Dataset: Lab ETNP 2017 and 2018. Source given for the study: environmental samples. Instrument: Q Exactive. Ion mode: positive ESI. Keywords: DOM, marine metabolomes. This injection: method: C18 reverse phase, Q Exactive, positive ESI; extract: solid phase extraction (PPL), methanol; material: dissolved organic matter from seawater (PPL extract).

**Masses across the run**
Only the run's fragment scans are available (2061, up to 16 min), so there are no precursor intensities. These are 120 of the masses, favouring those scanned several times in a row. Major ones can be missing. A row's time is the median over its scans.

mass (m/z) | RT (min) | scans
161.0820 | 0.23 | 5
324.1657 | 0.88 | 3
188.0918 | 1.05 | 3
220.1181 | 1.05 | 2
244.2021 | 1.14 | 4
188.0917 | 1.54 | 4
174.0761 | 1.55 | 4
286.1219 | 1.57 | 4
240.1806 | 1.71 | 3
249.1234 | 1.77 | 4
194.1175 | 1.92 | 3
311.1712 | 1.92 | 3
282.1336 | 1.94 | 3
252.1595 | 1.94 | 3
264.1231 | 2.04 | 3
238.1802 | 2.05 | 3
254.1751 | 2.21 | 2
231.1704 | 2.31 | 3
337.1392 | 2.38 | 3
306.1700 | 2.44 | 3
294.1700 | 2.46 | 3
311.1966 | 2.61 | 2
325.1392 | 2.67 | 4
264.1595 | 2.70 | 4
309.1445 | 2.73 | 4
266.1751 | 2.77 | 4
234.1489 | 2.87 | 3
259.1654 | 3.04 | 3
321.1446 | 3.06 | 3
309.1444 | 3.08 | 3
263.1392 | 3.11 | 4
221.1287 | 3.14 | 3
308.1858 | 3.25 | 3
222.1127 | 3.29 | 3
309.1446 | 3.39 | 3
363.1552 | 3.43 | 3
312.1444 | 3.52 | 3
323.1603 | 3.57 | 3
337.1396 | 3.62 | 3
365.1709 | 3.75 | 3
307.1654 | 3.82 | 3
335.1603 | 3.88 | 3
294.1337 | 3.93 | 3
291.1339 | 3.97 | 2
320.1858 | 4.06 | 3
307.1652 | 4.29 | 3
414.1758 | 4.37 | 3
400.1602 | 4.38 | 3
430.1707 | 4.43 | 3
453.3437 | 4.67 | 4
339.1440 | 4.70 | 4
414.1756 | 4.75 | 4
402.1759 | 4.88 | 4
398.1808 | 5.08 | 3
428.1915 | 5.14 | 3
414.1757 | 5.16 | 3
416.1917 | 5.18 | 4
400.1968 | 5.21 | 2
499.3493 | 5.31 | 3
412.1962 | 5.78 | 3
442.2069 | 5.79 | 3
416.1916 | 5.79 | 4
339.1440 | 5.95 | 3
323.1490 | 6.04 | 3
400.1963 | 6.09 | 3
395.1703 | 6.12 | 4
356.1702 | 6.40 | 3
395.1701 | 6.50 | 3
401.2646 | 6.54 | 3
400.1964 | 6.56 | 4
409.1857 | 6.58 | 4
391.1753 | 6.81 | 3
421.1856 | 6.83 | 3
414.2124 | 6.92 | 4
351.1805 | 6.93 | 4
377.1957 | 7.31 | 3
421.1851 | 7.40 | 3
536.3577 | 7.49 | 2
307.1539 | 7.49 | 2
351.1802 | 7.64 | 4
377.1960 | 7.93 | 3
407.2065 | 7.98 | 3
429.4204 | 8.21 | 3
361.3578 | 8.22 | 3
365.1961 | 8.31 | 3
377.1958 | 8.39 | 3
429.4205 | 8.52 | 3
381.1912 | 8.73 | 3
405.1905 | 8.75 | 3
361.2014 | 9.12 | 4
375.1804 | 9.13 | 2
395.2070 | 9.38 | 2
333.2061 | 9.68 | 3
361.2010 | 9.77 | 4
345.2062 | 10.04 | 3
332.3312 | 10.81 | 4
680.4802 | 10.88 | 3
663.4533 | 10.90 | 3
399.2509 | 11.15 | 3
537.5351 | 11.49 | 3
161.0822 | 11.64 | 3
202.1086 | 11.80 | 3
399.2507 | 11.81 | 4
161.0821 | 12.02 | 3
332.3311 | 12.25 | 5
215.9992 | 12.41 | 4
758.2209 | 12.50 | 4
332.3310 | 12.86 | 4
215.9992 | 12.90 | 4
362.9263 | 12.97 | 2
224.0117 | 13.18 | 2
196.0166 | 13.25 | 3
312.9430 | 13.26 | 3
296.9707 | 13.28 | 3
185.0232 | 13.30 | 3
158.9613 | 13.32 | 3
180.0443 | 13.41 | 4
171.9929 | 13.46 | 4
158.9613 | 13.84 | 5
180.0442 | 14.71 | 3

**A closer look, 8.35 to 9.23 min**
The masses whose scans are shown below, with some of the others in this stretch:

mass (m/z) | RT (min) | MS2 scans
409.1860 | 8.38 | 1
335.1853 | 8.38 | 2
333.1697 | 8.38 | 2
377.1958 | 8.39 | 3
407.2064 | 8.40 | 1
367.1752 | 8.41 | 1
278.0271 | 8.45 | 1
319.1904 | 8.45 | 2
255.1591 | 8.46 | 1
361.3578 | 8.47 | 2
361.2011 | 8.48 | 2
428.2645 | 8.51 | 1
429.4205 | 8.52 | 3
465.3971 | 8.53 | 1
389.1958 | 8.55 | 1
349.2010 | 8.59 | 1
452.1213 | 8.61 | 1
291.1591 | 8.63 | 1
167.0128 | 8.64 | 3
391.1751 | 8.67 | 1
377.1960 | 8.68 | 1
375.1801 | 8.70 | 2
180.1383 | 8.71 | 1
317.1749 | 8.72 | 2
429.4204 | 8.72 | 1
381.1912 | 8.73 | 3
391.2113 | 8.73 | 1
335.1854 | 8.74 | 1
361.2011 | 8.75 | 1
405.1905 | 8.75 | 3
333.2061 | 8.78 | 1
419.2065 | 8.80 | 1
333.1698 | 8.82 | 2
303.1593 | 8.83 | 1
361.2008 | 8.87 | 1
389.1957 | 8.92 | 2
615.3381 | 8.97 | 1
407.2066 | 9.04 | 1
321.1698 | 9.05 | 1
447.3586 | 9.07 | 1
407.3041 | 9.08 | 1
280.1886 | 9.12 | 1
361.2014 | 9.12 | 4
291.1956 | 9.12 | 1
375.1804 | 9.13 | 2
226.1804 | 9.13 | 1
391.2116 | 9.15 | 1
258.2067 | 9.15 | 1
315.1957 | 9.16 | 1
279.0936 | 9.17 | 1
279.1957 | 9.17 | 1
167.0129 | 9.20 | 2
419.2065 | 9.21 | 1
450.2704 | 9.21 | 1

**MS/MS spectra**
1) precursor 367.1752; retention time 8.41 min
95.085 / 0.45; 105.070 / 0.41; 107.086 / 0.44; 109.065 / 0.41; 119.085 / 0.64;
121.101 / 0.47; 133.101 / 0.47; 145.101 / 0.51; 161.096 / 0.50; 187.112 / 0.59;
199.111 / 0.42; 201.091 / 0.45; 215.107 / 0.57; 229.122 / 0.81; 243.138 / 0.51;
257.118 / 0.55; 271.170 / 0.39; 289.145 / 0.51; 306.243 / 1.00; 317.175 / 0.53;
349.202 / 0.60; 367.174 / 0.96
C19H27O7+; most likely C19H26O7 as [M+H]+. No structure assigned.
Fragment ions:
- 95.085 C7H11+
- 105.070 C8H9+
- 107.086 C8H11+
- 109.065 C7H9O+
- 119.085 C9H11+
- 121.101 C9H13+
- 133.101 C10H13+
- 145.101 C11H13+
- 161.096 C11H13O+
- 187.112 C13H15O+
- 201.091 C13H13O2+
- 215.107 C14H15O2+
- 229.122 C15H17O2+
- 243.138 C16H19O2+
- 257.118 C16H17O3+
- 271.170 C18H23O2+ (loss of CH4O5)
- 367.174 C19H27O7+ (precursor)
Structure candidates for C19H26O7 [M+H]+, most likely first:
- Diacetoxyscirpenol, CC(=O)OCC12CCC(C)=CC1OC1C(O)C(OC(C)=O)C2(C)C12CO2: 16%
- Oidiolactone H, COC(=O)C=C1C2(C)CCCC3(C)C(=O)OC(C32)C2OC12C(OC)OC: 9%
- none of these: 75%

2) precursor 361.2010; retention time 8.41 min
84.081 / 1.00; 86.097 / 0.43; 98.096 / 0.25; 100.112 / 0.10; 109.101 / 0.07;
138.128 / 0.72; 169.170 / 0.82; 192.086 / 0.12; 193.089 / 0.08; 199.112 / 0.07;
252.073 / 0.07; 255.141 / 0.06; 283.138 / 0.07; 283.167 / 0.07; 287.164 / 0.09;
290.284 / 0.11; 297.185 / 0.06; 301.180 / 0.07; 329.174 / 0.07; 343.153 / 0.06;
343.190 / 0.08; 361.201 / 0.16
Fragments with one fitting formula: 169.170 C10H21N2+, 138.128 C9H16N+, 109.101 C8H13+, 100.112 C6H14N+, 98.096 C6H12N+, 86.097 C5H12N+, 84.081 C5H10N+. Often a marker: 86.097 (leucine or isoleucine immonium), 84.081 (lysine or pipecolate immonium); isomers are possible.

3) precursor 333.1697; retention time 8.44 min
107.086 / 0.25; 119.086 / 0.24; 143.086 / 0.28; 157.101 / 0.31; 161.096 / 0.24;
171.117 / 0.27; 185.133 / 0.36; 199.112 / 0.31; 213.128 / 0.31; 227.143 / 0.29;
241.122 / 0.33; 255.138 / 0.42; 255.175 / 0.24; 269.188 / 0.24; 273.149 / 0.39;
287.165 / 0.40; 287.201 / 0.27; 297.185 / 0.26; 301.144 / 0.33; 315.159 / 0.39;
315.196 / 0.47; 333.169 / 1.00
Composition C19H25O5+; not identified further.
Fragment ions:
- 107.086 C8H11+
- 119.086 C9H11+
- 143.086 C11H11+
- 157.101 C12H13+
- 161.096 C11H13O+
- 171.117 C13H15+
- 185.133 C14H17+
- 199.112 C14H15O+
- 213.128 C15H17O+
- 227.143 C16H19O+
- 241.122 C16H17O2+ (loss of C3H8O3)
- 255.138 C17H19O2+ (loss of C2H6O3)
- 255.175 C18H23O+ (loss of CH2O4)
- 273.149 C17H21O3+ (loss of C2H4O2)
- 287.165 C18H23O3+ (loss of CH2O2)
- 301.144 C18H21O4+ (loss of CH4O)
- 315.159 C19H23O4+ (loss of H2O)
- 333.169 C19H25O5+ (precursor)

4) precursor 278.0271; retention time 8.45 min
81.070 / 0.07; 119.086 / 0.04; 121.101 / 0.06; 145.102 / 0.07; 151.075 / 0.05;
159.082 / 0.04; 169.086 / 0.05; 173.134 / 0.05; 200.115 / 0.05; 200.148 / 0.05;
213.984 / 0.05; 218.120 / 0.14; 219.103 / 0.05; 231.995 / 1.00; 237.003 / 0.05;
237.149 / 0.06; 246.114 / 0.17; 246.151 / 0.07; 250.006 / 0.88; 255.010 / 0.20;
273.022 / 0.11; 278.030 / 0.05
Not annotated.

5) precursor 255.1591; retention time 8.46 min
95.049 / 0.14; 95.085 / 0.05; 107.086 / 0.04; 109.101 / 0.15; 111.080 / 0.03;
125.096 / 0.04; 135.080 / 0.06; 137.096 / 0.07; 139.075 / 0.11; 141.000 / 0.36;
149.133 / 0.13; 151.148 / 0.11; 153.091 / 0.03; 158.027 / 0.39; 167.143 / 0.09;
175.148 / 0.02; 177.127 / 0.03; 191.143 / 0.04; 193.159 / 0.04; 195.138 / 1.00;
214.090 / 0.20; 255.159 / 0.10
C14H23O4+; most likely C14H22O4 as [M+H]+. No structure assigned.
Fragment ions:
- 95.049 C6H7O+
- 95.085 C7H11+
- 109.101 C8H13+
- 125.096 C8H13O+
- 135.080 C9H11O+
- 137.096 C9H13O+
- 139.075 C8H11O2+
- 149.133 C11H17+
- 151.148 C11H19+
- 167.143 C11H19O+ (loss of C3H4O3)
- 191.143 C13H19O+ (loss of CH2O2 + H2O)
- 195.138 C12H19O2+ (loss of C2H4O2)
- 255.159 C14H23O4+ (precursor)

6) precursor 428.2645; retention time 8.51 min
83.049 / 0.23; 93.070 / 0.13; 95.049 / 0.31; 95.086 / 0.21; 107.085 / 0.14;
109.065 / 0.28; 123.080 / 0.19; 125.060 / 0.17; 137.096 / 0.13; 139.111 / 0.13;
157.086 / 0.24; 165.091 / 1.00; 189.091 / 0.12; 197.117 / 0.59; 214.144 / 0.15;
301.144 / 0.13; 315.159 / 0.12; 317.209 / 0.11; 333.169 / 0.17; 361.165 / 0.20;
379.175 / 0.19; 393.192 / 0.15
C22H38NO7+; most likely C22H37NO7 as [M+H]+. No structure assigned.
Fragment ions:
- 83.049 C5H7O+
- 93.070 C7H9+
- 95.049 C6H7O+
- 95.086 C7H11+
- 107.085 C8H11+
- 109.065 C7H9O+
- 123.080 C8H11O+
- 125.060 C7H9O2+
- 137.096 C9H13O+
- 139.111 C9H15O+
- 157.086 C8H13O3+
- 165.091 C10H13O2+
- 189.091 C12H13O2+
- 197.117 C11H17O3+
- 214.144 C11H20NO3+
- 315.159 C19H23O4+
- 333.169 C19H25O5+

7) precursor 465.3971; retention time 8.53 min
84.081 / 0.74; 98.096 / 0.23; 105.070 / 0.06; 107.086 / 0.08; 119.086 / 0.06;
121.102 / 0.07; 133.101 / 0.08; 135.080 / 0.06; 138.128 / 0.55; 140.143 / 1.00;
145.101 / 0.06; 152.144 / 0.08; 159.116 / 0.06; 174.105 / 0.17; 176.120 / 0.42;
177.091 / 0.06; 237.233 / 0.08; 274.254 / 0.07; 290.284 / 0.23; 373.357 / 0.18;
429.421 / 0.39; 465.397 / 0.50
Neutral losses: HCl to 429.421. Fragments with one fitting formula: 159.116 C12H15+, 152.144 C10H18N+, 145.101 C11H13+, 140.143 C9H18N+, 138.128 C9H16N+, 135.080 C9H11O+, 133.101 C10H13+, 121.102 C9H13+, 119.086 C9H11+, 107.086 C8H11+, 105.070 C8H9+, 98.096 C6H12N+, 84.081 C5H10N+. Often a marker: 84.081 (lysine or pipecolate immonium); isomers are possible.

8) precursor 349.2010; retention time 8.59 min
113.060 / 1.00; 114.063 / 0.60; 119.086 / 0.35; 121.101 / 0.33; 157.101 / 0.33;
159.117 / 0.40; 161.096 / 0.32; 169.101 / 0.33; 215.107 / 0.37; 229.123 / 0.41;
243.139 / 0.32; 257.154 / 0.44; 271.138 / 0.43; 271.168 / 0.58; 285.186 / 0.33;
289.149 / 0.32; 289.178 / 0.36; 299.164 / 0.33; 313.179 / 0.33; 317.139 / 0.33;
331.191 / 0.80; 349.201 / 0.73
C20H29O5+; most likely C20H28O5 as [M+H]+. No structure assigned. A better scan would help confirm this.
Fragment ions:
- 113.060 C6H9O2+
- 119.086 C9H11+
- 121.101 C9H13+
- 157.101 C12H13+
- 159.117 C12H15+
- 161.096 C11H13O+
- 169.101 C13H13+
- 215.107 C14H15O2+
- 229.123 C15H17O2+
- 257.154 C17H21O2+ (loss of C3H8O3)
- 285.186 C19H25O2+ (loss of CH2O2 + H2O)
- 299.164 C19H23O3+
- 313.179 C20H25O3+ (loss of 2 H2O)
- 331.191 C20H27O4+ (loss of H2O)
- 349.201 C20H29O5+ (precursor)

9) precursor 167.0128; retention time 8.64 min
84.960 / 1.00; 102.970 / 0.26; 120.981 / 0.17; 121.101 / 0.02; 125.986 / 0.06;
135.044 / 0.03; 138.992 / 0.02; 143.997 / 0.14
Likely inorganic or metal-containing ion.

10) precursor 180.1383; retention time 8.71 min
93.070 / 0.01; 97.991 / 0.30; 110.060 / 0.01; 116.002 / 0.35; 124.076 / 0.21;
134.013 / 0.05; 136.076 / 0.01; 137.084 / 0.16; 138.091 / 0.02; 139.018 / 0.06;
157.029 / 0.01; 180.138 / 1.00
Composition C11H18NO+; not identified further.

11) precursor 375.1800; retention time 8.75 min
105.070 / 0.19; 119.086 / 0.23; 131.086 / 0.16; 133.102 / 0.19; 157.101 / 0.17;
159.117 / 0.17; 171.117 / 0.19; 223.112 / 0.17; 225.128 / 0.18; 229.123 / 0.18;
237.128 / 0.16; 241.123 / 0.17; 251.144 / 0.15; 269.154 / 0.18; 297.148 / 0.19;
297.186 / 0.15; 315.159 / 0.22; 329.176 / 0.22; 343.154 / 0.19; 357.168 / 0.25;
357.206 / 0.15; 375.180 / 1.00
Composition C21H27O6+; not identified further.
Fragment ions:
- 105.070 C8H9+
- 119.086 C9H11+
- 131.086 C10H11+
- 133.102 C10H13+
- 157.101 C12H13+
- 159.117 C12H15+
- 171.117 C13H15+
- 223.112 C16H15O+
- 225.128 C16H17O+
- 229.123 C15H17O2+
- 237.128 C17H17O+
- 241.123 C16H17O2+
- 269.154 C18H21O2+
- 297.148 C19H21O3+ (loss of C2H6O3)
- 297.186 C20H25O2+ (loss of CH2O4)
- 315.159 C19H23O4+ (loss of C2H4O2)
- 329.176 C20H25O4+ (loss of CH2O2)
- 343.154 C20H23O5+ (loss of CH4O)
- 375.180 C21H27O6+ (precursor)

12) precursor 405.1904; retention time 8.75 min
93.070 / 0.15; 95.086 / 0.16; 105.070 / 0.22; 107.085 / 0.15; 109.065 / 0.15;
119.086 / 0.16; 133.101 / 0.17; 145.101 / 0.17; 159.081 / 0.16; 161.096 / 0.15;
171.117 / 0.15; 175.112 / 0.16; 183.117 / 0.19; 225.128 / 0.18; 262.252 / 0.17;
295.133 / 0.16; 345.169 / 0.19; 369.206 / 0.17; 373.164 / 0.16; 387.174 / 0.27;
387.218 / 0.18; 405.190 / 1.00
C22H29O7+; most likely C22H28O7 as [M+H]+. No structure assigned.
Fragment ions:
- 93.070 C7H9+
- 95.086 C7H11+
- 105.070 C8H9+
- 107.085 C8H11+
- 109.065 C7H9O+
- 119.086 C9H11+
- 133.101 C10H13+
- 145.101 C11H13+
- 159.081 C11H11O+
- 161.096 C11H13O+
- 171.117 C13H15+
- 175.112 C12H15O+
- 183.117 C14H15+
- 225.128 C16H17O+
- 295.133 C19H19O3+
- 345.169 C20H25O5+ (loss of C2H4O2)
- 373.164 C21H25O6+ (loss of CH4O)
- 405.190 C22H29O7+ (precursor)

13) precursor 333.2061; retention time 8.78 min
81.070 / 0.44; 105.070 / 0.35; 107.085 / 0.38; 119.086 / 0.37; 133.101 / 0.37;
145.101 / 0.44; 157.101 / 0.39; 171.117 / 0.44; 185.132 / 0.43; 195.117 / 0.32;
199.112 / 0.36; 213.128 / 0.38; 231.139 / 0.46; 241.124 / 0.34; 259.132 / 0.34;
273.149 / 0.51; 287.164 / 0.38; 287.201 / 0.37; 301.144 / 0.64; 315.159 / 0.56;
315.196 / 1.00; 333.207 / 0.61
C20H29O4+; most likely C20H28O4 as [M+H]+. No structure assigned.
Fragment ions:
- 81.070 C6H9+
- 105.070 C8H9+
- 107.085 C8H11+
- 119.086 C9H11+
- 133.101 C10H13+
- 145.101 C11H13+
- 157.101 C12H13+
- 171.117 C13H15+
- 185.132 C14H17+
- 199.112 C14H15O+
- 213.128 C15H17O+
- 231.139 C15H19O2+
- 259.132 C16H19O3+ (loss of C4H10O)
- 273.149 C17H21O3+ (loss of C3H8O)
- 287.164 C18H23O3+ (loss of C2H6O)
- 287.201 C19H27O2+ (loss of CH2O2)
- 315.196 C20H27O3+ (loss of H2O)
- 333.207 C20H29O4+ (precursor)

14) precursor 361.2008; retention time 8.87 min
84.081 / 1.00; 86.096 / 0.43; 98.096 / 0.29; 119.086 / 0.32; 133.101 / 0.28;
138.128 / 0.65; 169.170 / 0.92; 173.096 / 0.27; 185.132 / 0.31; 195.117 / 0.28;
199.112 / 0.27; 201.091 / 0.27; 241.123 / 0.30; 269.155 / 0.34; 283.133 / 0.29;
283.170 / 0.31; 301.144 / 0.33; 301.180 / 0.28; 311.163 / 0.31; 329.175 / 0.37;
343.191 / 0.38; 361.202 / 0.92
Neutral losses: H2O to 343.191, CH4O to 329.175, C2H4O2 to 301.180. Fragments with one fitting formula: 169.170 C10H21N2+, 138.128 C9H16N+, 133.101 C10H13+, 119.086 C9H11+, 98.096 C6H12N+, 86.096 C5H12N+, 84.081 C5H10N+. Often a marker: 86.096 (leucine or isoleucine immonium), 84.081 (lysine or pipecolate immonium); isomers are possible.

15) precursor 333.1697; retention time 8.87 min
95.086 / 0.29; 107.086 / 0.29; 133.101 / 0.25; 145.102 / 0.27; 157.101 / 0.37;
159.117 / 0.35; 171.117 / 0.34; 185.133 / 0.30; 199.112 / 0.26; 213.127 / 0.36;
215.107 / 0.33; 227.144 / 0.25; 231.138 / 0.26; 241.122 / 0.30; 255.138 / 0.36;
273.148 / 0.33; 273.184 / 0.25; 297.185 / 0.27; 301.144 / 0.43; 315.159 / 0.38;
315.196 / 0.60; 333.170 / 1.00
Composition C19H25O5+; not identified further.
Fragment ions:
- 95.086 C7H11+
- 107.086 C8H11+
- 133.101 C10H13+
- 145.102 C11H13+
- 157.101 C12H13+
- 159.117 C12H15+
- 171.117 C13H15+
- 185.133 C14H17+
- 199.112 C14H15O+
- 213.127 C15H17O+
- 215.107 C14H15O2+
- 227.144 C16H19O+
- 231.138 C15H19O2+
- 241.122 C16H17O2+ (loss of C3H8O3)
- 255.138 C17H19O2+ (loss of C2H6O3)
- 273.148 C17H21O3+ (loss of C2H4O2)
- 301.144 C18H21O4+ (loss of CH4O)
- 315.159 C19H23O4+ (loss of H2O)
- 333.170 C19H25O5+ (precursor)

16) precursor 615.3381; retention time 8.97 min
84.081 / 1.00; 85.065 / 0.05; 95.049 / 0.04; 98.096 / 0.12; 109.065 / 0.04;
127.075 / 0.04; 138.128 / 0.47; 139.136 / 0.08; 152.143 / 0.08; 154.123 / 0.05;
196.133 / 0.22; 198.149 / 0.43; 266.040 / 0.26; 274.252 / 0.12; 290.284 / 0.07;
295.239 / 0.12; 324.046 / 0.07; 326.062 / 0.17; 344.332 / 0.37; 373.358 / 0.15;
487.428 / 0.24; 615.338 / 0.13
Fragments with one fitting formula: 152.143 C10H18N+, 138.128 C9H16N+, 98.096 C6H12N+, 85.065 C5H9O+, 84.081 C5H10N+. Often a marker: 84.081 (lysine or pipecolate immonium); isomers are possible.

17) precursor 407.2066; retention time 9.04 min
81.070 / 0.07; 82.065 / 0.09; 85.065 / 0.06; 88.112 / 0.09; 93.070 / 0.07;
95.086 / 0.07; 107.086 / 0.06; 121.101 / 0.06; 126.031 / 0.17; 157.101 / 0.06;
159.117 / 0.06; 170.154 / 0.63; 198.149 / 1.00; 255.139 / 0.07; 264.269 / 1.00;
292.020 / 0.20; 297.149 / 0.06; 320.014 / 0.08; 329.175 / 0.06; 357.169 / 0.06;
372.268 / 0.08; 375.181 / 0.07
Composition C22H31O7+; not identified further. A better scan would help confirm this. Much of the strong signal is not assigned to this ion.

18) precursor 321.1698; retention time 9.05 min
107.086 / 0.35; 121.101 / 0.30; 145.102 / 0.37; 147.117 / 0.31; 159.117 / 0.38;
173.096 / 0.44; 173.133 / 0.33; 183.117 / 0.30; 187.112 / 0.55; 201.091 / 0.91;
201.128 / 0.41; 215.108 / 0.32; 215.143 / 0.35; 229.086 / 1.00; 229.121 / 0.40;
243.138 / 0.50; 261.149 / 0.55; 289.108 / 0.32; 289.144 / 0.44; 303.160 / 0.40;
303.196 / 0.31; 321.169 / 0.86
Composition C18H25O5+; not identified further.
Fragment ions:
- 107.086 C8H11+
- 121.101 C9H13+
- 145.102 C11H13+
- 147.117 C11H15+
- 159.117 C12H15+
- 173.096 C12H13O+
- 173.133 C13H17+
- 183.117 C14H15+
- 187.112 C13H15O+
- 201.091 C13H13O2+
- 201.128 C14H17O+
- 215.143 C15H19O+
- 243.138 C16H19O2+ (loss of C2H6O3)
- 261.149 C16H21O3+ (loss of C2H4O2)
- 289.144 C17H21O4+ (loss of CH4O)
- 303.160 C18H23O4+ (loss of H2O)
- 321.169 C18H25O5+ (precursor)

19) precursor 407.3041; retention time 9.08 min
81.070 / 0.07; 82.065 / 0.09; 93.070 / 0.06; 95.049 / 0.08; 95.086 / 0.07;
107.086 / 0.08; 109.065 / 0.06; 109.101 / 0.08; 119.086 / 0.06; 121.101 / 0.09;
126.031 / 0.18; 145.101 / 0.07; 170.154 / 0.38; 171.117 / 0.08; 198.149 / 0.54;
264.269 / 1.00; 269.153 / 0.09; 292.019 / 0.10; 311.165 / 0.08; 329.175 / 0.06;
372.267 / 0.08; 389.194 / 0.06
Fragments with one fitting formula: 171.117 C13H15+, 170.154 C10H20NO+, 145.101 C11H13+, 121.101 C9H13+, 119.086 C9H11+, 109.101 C8H13+, 109.065 C7H9O+, 107.086 C8H11+, 95.086 C7H11+, 95.049 C6H7O+, 93.070 C7H9+, 82.065 C5H8N+, 81.070 C6H9+.

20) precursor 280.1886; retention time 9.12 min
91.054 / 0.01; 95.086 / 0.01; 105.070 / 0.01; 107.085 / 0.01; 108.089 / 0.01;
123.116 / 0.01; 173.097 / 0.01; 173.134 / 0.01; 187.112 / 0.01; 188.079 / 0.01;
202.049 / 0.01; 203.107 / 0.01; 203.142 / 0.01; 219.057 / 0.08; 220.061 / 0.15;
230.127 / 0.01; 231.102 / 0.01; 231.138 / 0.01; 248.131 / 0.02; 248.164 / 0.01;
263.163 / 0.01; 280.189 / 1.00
Composition C14H27NNaO3+; not identified further. Another ion of the same compound would help confirm this.

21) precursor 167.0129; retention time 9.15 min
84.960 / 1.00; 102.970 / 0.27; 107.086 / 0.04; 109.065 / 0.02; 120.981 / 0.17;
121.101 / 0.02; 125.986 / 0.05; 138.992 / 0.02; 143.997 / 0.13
Likely inorganic or metal-containing ion.

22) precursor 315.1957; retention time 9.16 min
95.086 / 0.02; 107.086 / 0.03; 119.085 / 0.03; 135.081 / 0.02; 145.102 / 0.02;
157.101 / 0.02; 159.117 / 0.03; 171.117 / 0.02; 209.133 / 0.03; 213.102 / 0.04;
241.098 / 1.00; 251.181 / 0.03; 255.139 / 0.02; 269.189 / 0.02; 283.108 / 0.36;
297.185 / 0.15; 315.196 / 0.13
Composition C20H27O3+; not identified further. Much of the strong signal is not assigned to this ion.

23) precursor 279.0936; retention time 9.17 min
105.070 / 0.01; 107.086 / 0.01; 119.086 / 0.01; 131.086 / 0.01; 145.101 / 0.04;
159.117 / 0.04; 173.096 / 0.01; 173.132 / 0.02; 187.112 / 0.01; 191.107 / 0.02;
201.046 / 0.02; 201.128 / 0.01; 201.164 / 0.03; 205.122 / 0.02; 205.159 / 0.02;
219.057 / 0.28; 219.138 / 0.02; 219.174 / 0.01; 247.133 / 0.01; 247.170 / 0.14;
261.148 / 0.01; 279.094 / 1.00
Composition C18H16OP+; not identified further.

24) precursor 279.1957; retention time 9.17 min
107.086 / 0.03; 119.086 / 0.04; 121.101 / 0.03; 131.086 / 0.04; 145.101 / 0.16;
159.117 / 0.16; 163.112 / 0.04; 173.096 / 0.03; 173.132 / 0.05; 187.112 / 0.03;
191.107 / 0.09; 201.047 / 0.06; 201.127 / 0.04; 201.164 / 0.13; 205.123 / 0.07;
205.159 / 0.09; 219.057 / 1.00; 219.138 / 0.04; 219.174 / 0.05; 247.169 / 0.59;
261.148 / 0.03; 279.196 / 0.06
Composition C17H27O3+; not identified further.
Fragment ions:
- 131.086 C10H11+
- 145.101 C11H13+
- 159.117 C12H15+
- 173.132 C13H17+
- 191.107 C12H15O2+ (loss of C5H12O)
- 201.127 C14H17O+
- 201.164 C15H21+ (loss of C2H6O3)
- 205.123 C13H17O2+ (loss of C4H10O)
- 205.159 C14H21O+ (loss of C3H6O2)
- 219.138 C14H19O2+ (loss of C3H8O)
- 219.174 C15H23O+ (loss of C2H4O2)
- 247.169 C16H23O2+ (loss of CH4O)
- 279.196 C17H27O3+ (precursor)

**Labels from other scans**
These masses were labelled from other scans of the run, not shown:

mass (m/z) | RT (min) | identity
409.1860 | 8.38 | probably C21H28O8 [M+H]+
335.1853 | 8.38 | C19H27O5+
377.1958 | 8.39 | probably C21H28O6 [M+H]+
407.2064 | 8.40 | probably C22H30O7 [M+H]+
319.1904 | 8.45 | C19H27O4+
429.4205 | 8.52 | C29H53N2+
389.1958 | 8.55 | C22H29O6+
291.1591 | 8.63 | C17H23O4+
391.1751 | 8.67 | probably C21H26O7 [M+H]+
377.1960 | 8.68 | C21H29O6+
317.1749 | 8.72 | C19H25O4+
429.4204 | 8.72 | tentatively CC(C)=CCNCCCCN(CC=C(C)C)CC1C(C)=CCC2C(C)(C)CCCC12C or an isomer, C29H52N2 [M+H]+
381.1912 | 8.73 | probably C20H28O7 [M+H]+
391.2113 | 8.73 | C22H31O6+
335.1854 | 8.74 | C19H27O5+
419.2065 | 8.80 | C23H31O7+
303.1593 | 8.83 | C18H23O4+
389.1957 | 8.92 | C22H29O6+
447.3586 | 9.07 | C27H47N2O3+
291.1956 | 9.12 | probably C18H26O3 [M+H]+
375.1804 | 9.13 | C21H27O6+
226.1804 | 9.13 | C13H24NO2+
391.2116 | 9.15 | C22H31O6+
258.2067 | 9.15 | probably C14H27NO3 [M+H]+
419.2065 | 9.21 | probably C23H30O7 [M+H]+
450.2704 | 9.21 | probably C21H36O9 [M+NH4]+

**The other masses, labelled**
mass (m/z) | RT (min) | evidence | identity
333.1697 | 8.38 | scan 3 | C19H25O5+
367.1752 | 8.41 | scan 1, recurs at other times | probably C19H26O7 [M+H]+ (perhaps background, or a peak's tail)
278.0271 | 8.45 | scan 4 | no label
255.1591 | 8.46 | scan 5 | probably C14H22O4 [M+H]+
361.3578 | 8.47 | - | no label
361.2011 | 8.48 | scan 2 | no label
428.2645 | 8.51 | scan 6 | probably C22H37NO7 [M+H]+
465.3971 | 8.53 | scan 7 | no label
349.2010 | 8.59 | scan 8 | probably C20H28O5 [M+H]+
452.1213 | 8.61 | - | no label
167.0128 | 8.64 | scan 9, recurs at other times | probably an inorganic or metal-containing ion (perhaps background, or a peak's tail)
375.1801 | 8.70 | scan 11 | C21H27O6+
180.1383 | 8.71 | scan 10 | probably C11H18NO+
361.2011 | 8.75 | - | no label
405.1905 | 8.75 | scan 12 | probably C22H28O7 [M+H]+
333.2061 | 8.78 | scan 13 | probably C20H28O4 [M+H]+
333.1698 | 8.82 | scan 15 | C19H25O5+
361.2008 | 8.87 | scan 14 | no label
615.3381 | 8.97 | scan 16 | no label
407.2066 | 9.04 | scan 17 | probably C22H31O7+ (the spectrum may be mixed)
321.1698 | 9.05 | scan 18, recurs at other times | C18H25O5+ (perhaps background, or a peak's tail)
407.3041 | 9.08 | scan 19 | no label
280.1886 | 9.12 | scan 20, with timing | probably [M+Na]+ of the molecule that gives 258.2067 (C14H27NO3)
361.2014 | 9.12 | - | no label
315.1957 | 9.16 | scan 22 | probably C20H27O3+ (the spectrum may be mixed)
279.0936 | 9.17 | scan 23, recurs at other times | probably C18H16OP+ (perhaps background, or a peak's tail)
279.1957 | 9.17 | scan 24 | C17H27O3+
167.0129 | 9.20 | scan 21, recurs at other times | probably an inorganic or metal-containing ion (perhaps background, or a peak's tail)

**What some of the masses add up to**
- At 9.15 min, 2 masses probably come from one molecule, C14H27NO3: 258.2067 [M+H]+ and 280.1886 [M+Na]+.